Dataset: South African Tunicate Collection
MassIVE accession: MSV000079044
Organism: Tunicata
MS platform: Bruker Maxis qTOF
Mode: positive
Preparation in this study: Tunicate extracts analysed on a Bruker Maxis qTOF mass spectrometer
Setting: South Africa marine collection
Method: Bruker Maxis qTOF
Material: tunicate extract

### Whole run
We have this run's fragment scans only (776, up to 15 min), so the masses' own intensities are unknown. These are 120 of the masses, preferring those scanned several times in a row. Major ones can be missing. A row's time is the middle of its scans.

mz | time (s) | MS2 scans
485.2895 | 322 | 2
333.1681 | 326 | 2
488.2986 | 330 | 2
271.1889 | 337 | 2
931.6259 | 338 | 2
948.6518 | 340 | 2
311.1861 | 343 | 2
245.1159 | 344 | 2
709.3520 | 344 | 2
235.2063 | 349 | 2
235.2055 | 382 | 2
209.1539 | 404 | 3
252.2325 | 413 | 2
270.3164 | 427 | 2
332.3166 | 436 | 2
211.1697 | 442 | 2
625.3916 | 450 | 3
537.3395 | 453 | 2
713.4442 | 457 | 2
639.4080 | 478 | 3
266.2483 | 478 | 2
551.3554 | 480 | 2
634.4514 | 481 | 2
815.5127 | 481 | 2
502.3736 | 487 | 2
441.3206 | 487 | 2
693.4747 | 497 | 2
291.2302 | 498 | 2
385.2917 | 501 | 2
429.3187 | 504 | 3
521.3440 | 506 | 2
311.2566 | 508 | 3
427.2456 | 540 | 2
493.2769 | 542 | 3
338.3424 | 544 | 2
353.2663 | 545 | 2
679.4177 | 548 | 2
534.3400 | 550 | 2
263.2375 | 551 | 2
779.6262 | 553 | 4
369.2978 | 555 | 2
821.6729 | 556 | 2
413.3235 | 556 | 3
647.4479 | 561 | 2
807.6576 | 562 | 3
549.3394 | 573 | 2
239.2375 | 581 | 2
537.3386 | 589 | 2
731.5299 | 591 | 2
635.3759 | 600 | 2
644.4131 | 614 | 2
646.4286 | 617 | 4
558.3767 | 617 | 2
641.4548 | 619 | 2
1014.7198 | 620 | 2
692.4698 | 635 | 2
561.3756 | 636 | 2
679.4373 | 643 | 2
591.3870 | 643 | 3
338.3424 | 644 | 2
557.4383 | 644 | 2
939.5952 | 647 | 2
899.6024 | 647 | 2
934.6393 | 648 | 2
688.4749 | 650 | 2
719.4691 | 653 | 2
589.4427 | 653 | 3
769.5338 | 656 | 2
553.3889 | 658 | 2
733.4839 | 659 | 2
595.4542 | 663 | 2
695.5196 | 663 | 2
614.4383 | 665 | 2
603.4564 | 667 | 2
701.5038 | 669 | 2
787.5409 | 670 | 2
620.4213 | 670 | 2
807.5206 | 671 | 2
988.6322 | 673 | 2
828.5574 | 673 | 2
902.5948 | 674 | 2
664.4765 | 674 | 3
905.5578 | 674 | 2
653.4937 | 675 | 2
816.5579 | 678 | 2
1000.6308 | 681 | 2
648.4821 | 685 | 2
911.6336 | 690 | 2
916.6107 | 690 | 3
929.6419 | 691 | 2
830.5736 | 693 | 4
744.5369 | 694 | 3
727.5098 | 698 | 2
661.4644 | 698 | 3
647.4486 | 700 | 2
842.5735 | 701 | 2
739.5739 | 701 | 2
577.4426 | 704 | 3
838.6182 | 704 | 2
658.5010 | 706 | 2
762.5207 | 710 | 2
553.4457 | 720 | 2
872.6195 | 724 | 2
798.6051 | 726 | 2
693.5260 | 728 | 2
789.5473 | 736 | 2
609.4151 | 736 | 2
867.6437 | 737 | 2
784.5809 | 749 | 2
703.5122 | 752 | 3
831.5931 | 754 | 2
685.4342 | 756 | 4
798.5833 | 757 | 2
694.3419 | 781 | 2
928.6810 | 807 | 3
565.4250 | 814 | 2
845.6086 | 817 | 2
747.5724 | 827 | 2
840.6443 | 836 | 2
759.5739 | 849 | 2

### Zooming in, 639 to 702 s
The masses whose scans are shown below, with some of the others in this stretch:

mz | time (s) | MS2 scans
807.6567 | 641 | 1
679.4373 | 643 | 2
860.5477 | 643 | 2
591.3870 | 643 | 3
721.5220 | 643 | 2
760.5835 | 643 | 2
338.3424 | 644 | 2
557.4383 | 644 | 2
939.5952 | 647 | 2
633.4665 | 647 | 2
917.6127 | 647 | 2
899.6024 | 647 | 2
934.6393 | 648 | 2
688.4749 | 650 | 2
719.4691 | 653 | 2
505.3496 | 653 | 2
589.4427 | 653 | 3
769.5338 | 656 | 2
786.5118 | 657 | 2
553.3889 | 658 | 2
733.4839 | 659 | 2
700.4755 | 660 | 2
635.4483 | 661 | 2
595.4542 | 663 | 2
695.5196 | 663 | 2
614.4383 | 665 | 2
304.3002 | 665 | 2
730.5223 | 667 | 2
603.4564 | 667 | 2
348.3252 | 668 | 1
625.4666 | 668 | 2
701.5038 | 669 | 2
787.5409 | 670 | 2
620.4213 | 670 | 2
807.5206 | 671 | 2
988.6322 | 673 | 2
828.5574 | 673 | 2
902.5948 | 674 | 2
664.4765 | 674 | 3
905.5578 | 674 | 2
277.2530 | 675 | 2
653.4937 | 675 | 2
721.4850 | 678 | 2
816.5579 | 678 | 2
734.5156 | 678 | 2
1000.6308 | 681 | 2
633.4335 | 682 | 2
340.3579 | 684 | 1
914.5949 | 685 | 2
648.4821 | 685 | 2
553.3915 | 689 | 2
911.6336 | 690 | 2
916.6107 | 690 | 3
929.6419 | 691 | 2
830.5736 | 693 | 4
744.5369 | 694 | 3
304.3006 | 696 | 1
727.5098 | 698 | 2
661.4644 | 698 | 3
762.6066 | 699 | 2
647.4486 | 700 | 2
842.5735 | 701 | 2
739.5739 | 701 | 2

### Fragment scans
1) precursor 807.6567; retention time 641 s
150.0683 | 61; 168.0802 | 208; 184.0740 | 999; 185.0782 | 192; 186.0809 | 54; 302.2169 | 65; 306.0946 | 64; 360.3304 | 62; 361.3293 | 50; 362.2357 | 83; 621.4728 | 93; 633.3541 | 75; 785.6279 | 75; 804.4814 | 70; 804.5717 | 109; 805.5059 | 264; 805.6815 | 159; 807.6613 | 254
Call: Ion formula probably C44H92N2O8P+.
Assigned peaks:
- 807.6613 C44H92N2O8P+ (precursor)
- 361.3293 C21H45O4+
- 184.0740 C5H15NO4P+
- 168.0802 C12H10N+

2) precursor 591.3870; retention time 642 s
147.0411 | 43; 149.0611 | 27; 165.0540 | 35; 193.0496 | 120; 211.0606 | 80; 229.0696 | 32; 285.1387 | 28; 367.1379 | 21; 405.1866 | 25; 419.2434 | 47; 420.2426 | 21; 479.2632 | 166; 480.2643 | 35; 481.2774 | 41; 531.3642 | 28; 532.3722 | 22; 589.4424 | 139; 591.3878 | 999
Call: Ion C32H56NaO8+, likely [M+Na]+ of C32H56O8; structure open. This scan alone may not settle the call.
Assigned peaks:
- 591.3878 C32H56NaO8+ (precursor)
- 531.3642 C30H52NaO6+
- 479.2632 C24H40NaO8+
- 419.2434 C22H36NaO6+
- 405.1866 C20H30NaO7+
- 367.1379 C16H24NaO8+
- 211.0606 C10H11O5+
- 193.0496 C10H9O4+
- 165.0540 C9H9O3+
- 149.0611 C9H9O2+
- 147.0411 C7H8NaO2+

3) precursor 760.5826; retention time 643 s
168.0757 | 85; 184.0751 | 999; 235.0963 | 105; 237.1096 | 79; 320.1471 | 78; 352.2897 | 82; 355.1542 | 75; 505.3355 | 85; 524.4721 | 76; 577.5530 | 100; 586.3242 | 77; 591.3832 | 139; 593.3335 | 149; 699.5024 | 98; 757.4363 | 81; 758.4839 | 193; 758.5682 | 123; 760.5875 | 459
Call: PC 34:1, C42H82NO8P, [M+H]+; phosphatidylcholine by its class-specific fragments.
Assigned peaks:
- 760.5875 C42H83NO8P+ (precursor)
- 320.1471 C10H27NO8P+
- 235.0963 C13H15O4+

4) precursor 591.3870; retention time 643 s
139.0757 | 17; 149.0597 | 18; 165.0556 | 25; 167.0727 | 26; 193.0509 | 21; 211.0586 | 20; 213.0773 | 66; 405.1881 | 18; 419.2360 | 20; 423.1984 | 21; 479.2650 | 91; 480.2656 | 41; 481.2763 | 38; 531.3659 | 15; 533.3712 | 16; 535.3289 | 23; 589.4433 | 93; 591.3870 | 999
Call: Ion C32H56NaO8+, likely [M+Na]+ of C32H56O8; structure open.
Assigned peaks:
- 591.3870 C32H56NaO8+ (precursor)
- 535.3289 C28H48NaO8+
- 531.3659 C30H52NaO6+
- 481.2763 C24H42NaO8+
- 479.2650 C24H40NaO8+
- 423.1984 C20H32NaO8+
- 405.1881 C20H30NaO7+
- 213.0773 C10H13O5+
- 211.0586 C8H12NaO5+
- 193.0509 C10H9O4+
- 165.0556 C9H9O3+
- 149.0597 C9H9O2+
- 139.0757 C8H11O2+

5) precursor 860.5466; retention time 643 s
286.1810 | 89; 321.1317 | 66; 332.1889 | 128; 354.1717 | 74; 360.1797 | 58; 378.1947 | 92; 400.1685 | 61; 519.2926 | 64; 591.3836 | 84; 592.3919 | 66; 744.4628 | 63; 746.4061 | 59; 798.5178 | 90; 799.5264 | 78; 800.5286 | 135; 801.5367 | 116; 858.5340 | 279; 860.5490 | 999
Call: Mass differences fit C2H4O2 to 800.5286.

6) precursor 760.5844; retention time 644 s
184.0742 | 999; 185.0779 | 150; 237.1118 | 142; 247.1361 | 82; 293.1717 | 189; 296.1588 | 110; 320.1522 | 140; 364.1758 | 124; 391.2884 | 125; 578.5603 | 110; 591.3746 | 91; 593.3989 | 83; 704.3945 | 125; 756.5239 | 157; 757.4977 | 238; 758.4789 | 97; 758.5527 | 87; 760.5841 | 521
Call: Fragments are those of a phosphatidylcholine. Mass fits PC 34:1, C42H82NO8P, as [M+H]+.
Assigned peaks:
- 760.5841 C42H83NO8P+ (precursor)
- 320.1522 C17H22NO5+
- 237.1118 C13H17O4+
- 184.0742 C5H15NO4P+

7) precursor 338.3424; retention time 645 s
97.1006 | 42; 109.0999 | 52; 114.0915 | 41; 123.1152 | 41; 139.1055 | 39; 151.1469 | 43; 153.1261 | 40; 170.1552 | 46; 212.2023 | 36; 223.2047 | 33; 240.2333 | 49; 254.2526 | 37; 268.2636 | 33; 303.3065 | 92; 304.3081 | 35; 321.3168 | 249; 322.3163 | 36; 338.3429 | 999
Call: Probably FA 22:1 amide, C22H43NO, as [M+H]+.
Assigned peaks:
- 338.3429 C22H44NO+ (precursor)
- 321.3168 C22H41O+
- 303.3065 C22H39+
- 268.2636 C17H34NO+
- 240.2333 C15H30NO+
- 223.2047 C15H27O+
- 212.2023 C13H26NO+
- 170.1552 C10H20NO+
- 114.0915 C6H12NO+
- 97.1006 C7H13+

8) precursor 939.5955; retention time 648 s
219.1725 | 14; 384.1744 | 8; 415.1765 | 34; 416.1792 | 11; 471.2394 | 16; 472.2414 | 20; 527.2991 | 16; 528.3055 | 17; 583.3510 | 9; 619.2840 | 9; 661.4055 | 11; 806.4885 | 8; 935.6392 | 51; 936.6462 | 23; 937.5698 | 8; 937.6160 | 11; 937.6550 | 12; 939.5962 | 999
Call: Ion C56H84NaO10+, likely [M+Na]+ of C56H84O10; structure open.
Assigned peaks:
- 939.5962 C56H84NaO10+ (precursor)
- 661.4055 C39H58NaO7+
- 619.2840 C34H44NaO9+
- 219.1725 C13H24NaO+
Candidates for C56H84O10 [M+Na]+, with the chance of each:
- CC(C)(C)c1cc(CCC(=O)OCC(CO)(COC(=O)CCc2cc(C(C)(C)C)c(O)c(C(C)(C)C)c2)COC(=O)CCc2cc(C(C)(C)C)c(O)c(C(C)(C)C)c2)cc(C(C)(C)C)c1O (0.43)
- COCC(COC(=O)CCc1cc(C(C)C)c(O)c(C(C)(C)C)c1)(COC(=O)CCc1cc(C(C)(C)C)c(O)c(C(C)(C)C)c1)COC(=O)CCc1cc(C(C)(C)C)c(O)c(C(C)(C)C)c1 (0.08)
- none of these (0.49)

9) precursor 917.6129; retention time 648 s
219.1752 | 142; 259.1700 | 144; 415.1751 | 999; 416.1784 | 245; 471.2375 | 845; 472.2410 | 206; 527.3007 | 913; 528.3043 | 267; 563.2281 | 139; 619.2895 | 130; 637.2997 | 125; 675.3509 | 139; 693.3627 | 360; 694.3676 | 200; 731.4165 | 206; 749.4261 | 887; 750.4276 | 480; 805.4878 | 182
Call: Elutes with scan 8, and the two masses fit one molecule, C56H84O10, as [M+Na]+ there and [M+H]+ here. Tentatively CC(C)(C)c1cc(CCC(=O)OCC(CO)(COC(=O)CCc2cc(C(C)(C)C)c(O)c(C(C)(C)C)c2)COC(=O)CCc2cc(C(C)(C)C)c(O)c(C(C)(C)C)c2)cc(C(C)(C)C)c1O (C56H84O10, [M+H]+).
Assigned peaks:
- 805.4878 C48H69O10+
- 749.4261 C44H61O10+
- 731.4165 C44H59O9+
- 693.3627 C40H53O10+
- 675.3509 C40H51O9+
- 637.2997 C36H45O10+
- 619.2895 C36H43O9+
- 563.2281 C32H35O9+
- 527.3007 C31H43O7+
- 471.2375 C27H35O7+
- 415.1751 C23H27O7+
- 259.1700 C17H23O2+
- 219.1752 C15H23O+
Candidates for C56H84O10 [M+H]+, with the chance of each:
- CC(C)(C)c1cc(CCC(=O)OCC(CO)(COC(=O)CCc2cc(C(C)(C)C)c(O)c(C(C)(C)C)c2)COC(=O)CCc2cc(C(C)(C)C)c(O)c(C(C)(C)C)c2)cc(C(C)(C)C)c1O (0.66)
- none of these (0.34)

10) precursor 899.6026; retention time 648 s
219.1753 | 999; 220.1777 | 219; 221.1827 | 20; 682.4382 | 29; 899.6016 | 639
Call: Appears at about the same time as scan 9, and together they fit one molecule, C56H84O10, as [M+H]+ there and [M+H-H2O]+ here. That would make the ion C56H83O9+.
Assigned peaks:
- 899.6016 C56H83O9+ (precursor)
- 219.1753 C15H23O+
Candidates for C56H84O10 [M+H-H2O]+, with the chance of each:
- CC(C)(C)c1cc(CCC(=O)OCC(CO)(COC(=O)CCc2cc(C(C)(C)C)c(O)c(C(C)(C)C)c2)COC(=O)CCc2cc(C(C)(C)C)c(O)c(C(C)(C)C)c2)cc(C(C)(C)C)c1O (0.32)
- none of these (0.68)

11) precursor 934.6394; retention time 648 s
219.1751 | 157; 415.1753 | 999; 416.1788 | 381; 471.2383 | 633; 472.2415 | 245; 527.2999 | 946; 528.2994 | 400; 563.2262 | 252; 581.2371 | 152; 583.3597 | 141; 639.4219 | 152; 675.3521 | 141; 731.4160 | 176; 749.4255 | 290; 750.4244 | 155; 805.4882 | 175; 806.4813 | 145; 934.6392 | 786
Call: Comes out with scan 9, and the two masses fit one molecule, C56H84O10, as [M+H]+ there and [M+NH4]+ here. So this ion is probably C56H88NO10+.
Assigned peaks:
- 934.6392 C56H88NO10+ (precursor)
- 806.4813 C47H68NO10+
- 805.4882 C48H69O10+
- 750.4244 C43H60NO10+
- 749.4255 C44H61O10+
- 639.4219 C39H59O7+
- 583.3597 C35H51O7+
- 581.2371 C32H37O10+
- 528.2994 C30H42NO7+
- 527.2999 C31H43O7+
- 471.2383 C27H35O7+
- 415.1753 C23H27O7+
- 219.1751 C15H23O+

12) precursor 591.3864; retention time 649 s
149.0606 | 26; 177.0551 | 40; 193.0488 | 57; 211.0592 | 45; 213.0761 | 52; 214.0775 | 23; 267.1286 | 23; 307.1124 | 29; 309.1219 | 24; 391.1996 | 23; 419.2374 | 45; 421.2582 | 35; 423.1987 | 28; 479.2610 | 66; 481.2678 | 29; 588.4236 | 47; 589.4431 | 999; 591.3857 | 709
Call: Ion formula probably C32H56NaO8+.

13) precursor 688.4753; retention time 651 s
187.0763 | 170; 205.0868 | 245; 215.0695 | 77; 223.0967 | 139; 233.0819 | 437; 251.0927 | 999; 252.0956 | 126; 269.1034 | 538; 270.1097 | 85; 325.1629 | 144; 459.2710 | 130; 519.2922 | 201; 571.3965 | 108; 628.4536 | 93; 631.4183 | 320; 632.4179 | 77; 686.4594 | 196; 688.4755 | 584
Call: Candidate ion formulas, none certain: C33H71NO11P+, score 0.09.

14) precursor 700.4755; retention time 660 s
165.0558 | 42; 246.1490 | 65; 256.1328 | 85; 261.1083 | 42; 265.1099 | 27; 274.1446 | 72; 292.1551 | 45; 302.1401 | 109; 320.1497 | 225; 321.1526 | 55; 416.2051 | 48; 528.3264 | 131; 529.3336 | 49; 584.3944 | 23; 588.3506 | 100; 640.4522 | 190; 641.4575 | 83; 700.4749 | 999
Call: Mass differences fit C2H4O2 to 640.4522.

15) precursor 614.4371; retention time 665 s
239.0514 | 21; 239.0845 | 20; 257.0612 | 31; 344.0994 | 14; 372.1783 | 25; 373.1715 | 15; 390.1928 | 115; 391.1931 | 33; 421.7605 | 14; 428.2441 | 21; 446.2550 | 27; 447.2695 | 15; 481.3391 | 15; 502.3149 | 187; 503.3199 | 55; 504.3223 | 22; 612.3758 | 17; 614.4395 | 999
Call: Candidate ion formulas, none certain: C30H65NO9P+, score 0.18.

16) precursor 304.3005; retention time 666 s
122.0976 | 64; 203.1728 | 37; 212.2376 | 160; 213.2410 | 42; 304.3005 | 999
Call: Ion formula C21H38N+; adduct and structure open.
Assigned peaks:
- 304.3005 C21H38N+ (precursor)
- 212.2376 C14H30N+
- 122.0976 C8H12N+

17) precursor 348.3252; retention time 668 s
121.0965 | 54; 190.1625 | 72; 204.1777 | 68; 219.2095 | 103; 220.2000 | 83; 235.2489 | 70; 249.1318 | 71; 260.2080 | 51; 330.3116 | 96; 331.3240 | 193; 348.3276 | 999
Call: Ion formula probably C23H42NO+.

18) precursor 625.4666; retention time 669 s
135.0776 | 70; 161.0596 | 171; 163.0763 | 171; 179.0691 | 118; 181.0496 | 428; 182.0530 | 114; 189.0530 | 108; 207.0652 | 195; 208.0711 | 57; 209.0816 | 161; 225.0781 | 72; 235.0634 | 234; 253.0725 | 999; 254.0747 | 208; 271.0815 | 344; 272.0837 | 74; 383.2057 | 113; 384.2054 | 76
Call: Ion formula probably C36H65O8+.
Assigned peaks:
- 383.2057 C20H31O7+
- 271.0815 C12H15O7+
- 253.0725 C12H13O6+
- 209.0816 C11H13O4+
- 207.0652 C11H11O4+
- 181.0496 C9H9O4+
- 163.0763 C10H11O2+
- 161.0596 C10H9O2+

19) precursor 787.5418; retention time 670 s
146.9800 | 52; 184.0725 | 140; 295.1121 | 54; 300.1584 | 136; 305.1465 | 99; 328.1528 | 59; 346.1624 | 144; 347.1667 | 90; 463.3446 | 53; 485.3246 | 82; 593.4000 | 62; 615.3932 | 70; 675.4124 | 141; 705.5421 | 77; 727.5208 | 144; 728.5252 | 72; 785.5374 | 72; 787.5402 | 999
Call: Mass differences fit C2H4O2 to 727.5208.

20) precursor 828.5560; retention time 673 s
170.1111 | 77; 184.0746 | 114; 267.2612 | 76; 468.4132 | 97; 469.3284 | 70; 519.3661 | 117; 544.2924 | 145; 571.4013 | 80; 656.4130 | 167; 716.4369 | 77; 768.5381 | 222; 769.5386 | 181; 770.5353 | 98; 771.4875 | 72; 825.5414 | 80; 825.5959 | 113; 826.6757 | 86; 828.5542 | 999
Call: phosphatidylcholine; PC 40:9; C48H78NO8P; [M+H]+.
Assigned peaks:
- 828.5542 C48H79NO8P+ (precursor)
- 768.5381 C46H75NO6P+

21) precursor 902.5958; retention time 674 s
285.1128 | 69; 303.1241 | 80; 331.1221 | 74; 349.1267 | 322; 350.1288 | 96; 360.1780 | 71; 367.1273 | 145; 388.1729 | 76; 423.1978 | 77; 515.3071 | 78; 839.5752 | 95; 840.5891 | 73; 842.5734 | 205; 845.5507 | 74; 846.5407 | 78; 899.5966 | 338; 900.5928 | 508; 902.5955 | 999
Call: Mass differences fit C4H8 to 846.5407, C2H4O2 to 842.5734.

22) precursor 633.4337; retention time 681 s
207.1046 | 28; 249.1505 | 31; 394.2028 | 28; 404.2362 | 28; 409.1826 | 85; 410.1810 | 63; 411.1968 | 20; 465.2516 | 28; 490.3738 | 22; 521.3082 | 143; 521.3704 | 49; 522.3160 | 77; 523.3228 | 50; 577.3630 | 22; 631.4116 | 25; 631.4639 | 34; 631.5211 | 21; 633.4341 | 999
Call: Ion formula probably C35H62NaO8+. This scan alone may not settle the call.
Assigned peaks:
- 633.4341 C35H62NaO8+ (precursor)
- 523.3228 C27H48NaO8+
- 521.3082 C27H46NaO8+
- 411.1968 C19H32NaO8+
- 409.1826 C19H30NaO8+
- 249.1505 C15H21O3+

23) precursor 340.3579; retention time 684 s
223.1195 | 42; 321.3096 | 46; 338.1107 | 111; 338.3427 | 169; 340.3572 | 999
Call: Ion formula probably C22H46NO+.

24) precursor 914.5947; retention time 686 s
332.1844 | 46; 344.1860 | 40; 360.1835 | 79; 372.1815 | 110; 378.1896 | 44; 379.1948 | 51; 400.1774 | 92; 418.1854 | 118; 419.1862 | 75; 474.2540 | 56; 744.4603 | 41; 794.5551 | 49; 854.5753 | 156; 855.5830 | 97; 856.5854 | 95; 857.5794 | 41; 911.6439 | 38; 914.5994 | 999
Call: Mass differences fit C2H4O2 to 854.5753.

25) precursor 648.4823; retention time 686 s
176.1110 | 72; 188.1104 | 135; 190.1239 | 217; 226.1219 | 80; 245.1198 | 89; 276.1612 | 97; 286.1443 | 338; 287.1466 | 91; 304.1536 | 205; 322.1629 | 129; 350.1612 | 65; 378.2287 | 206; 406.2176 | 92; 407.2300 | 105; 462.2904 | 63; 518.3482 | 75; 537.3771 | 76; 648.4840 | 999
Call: Candidate ion formulas, none certain: C39H70NO2S2+, score 0.12.

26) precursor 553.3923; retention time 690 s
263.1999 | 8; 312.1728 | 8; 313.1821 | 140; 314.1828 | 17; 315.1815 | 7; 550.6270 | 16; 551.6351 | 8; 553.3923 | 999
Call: Ion C30H58NaO5S+, likely [M+Na]+ of C30H58O5S; structure open.
Candidates for C30H58O5S [M+Na]+, with the chance of each:
- Didodecyl 3,3'-sulphinylbispropionate, CCCCCCCCCCCCOC(=O)CC[S+]([O-])CCC(=O)OCCCCCCCCCCCC (0.37)
- none of these (0.63)

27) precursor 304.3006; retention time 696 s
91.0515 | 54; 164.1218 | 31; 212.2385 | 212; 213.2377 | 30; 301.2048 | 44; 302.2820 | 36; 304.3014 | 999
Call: [M]+ of C21H38N: Benzododecinium, CCCCCCCCCCCC[N+](C)(C)Cc1ccccc1, or an isomer much like it. Class: Benzene and substituted derivatives.
Assigned peaks:
- 304.3014 C21H38N+ (precursor)
- 212.2385 C14H30N+

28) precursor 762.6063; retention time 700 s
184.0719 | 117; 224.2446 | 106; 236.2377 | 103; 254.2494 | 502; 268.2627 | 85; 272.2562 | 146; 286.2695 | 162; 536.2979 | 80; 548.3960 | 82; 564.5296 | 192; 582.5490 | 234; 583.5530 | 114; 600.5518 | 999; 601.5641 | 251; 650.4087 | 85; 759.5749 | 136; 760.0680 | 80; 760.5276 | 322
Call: [M+H]+ of HexCer 36:0;O4, C42H83NO10.
Assigned peaks:
- 582.5490 C36H72NO4+
- 268.2627 C17H34NO+
- 254.2494 C16H32NO+
- 236.2377 C16H30N+

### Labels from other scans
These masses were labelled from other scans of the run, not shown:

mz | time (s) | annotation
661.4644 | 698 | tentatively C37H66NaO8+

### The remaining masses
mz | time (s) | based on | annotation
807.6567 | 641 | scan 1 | tentatively C44H92N2O8P+
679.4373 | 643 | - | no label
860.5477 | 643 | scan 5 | no label
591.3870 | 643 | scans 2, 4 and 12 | probably C32H56O8 [M+Na]+
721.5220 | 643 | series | likely an ethoxylated polymer, in a series 44.026 Da apart in neutral mass
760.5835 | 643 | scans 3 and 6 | PC 34:1, C42H82NO8P [M+H]+
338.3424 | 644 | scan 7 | likely FA 22:1 amide, C22H43NO [M+H]+, usually a lab contaminant
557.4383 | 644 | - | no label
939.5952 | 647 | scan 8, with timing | probably [M+Na]+ of the molecule that gives 917.6127 (C56H84O10), usually a lab contaminant
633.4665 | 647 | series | likely an ethoxylated polymer, in a series 44.026 Da apart in neutral mass
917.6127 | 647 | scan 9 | tentatively CC(C)(C)c1cc(CCC(=O)OCC(CO)(COC(=O)CCc2cc(C(C)(C)C)c(O)c(C(C)(C)C)c2)COC(=O)CCc2cc(C(C)(C)C)c(O)c(C(C)(C)C)c2)cc(C(C)(C)C)c1O, C56H84O10 [M+H]+, usually a lab contaminant
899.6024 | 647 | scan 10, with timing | probably [M+H-H2O]+ of the molecule that gives 917.6127 (C56H84O10), usually a lab contaminant
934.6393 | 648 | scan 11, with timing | probably [M+NH4]+ of the molecule that gives 917.6127 (C56H84O10), usually a lab contaminant
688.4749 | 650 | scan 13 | no label
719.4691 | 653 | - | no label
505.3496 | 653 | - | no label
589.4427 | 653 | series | likely an ethoxylated polymer, in a series 44.026 Da apart in neutral mass
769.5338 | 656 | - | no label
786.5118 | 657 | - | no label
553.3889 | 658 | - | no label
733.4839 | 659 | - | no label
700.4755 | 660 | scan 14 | no label
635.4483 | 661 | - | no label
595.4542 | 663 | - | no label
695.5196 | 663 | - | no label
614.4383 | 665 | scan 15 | no label
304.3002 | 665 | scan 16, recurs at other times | C21H38N+ (perhaps background, or a peak's tail)
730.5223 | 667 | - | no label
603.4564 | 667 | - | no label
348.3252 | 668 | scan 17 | tentatively C23H42NO+
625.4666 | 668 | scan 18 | tentatively C36H65O8+
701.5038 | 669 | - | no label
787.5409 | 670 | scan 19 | no label
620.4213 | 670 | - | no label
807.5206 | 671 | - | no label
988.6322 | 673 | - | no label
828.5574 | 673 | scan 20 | PC 40:9, C48H78NO8P [M+H]+
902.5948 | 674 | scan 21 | no label
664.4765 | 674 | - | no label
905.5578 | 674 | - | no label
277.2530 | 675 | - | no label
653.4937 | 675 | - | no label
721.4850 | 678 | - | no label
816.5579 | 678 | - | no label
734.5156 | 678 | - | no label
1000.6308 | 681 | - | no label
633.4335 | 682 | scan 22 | tentatively C35H62NaO8+
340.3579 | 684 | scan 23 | tentatively C22H46NO+
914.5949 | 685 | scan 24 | no label
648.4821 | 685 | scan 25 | no label
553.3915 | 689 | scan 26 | probably C30H58O5S [M+Na]+
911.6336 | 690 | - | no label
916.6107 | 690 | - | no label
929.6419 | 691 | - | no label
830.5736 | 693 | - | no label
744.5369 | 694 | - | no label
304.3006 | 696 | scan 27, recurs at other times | Benzododecinium or an isomer, C21H38N [M]+, usually a lab contaminant (perhaps background, or a peak's tail)
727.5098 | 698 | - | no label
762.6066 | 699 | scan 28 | HexCer 36:0;O4, C42H83NO10 [M+H]+
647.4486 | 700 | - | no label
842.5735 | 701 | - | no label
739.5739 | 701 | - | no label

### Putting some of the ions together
- At 647 s, 4 masses probably come from one molecule, tentatively CC(C)(C)c1cc(CCC(=O)OCC(CO)(COC(=O)CCc2cc(C(C)(C)C)c(O)c(C(C)(C)C)c2)COC(=O)CCc2cc(C(C)(C)C)c(O)c(C(C)(C)C)c2)cc(C(C)(C)C)c1O (C56H84O10), usually a lab contaminant: 917.6127 [M+H]+, 939.5952 [M+Na]+, 934.6393 [M+NH4]+ and 899.6024 [M+H-H2O]+.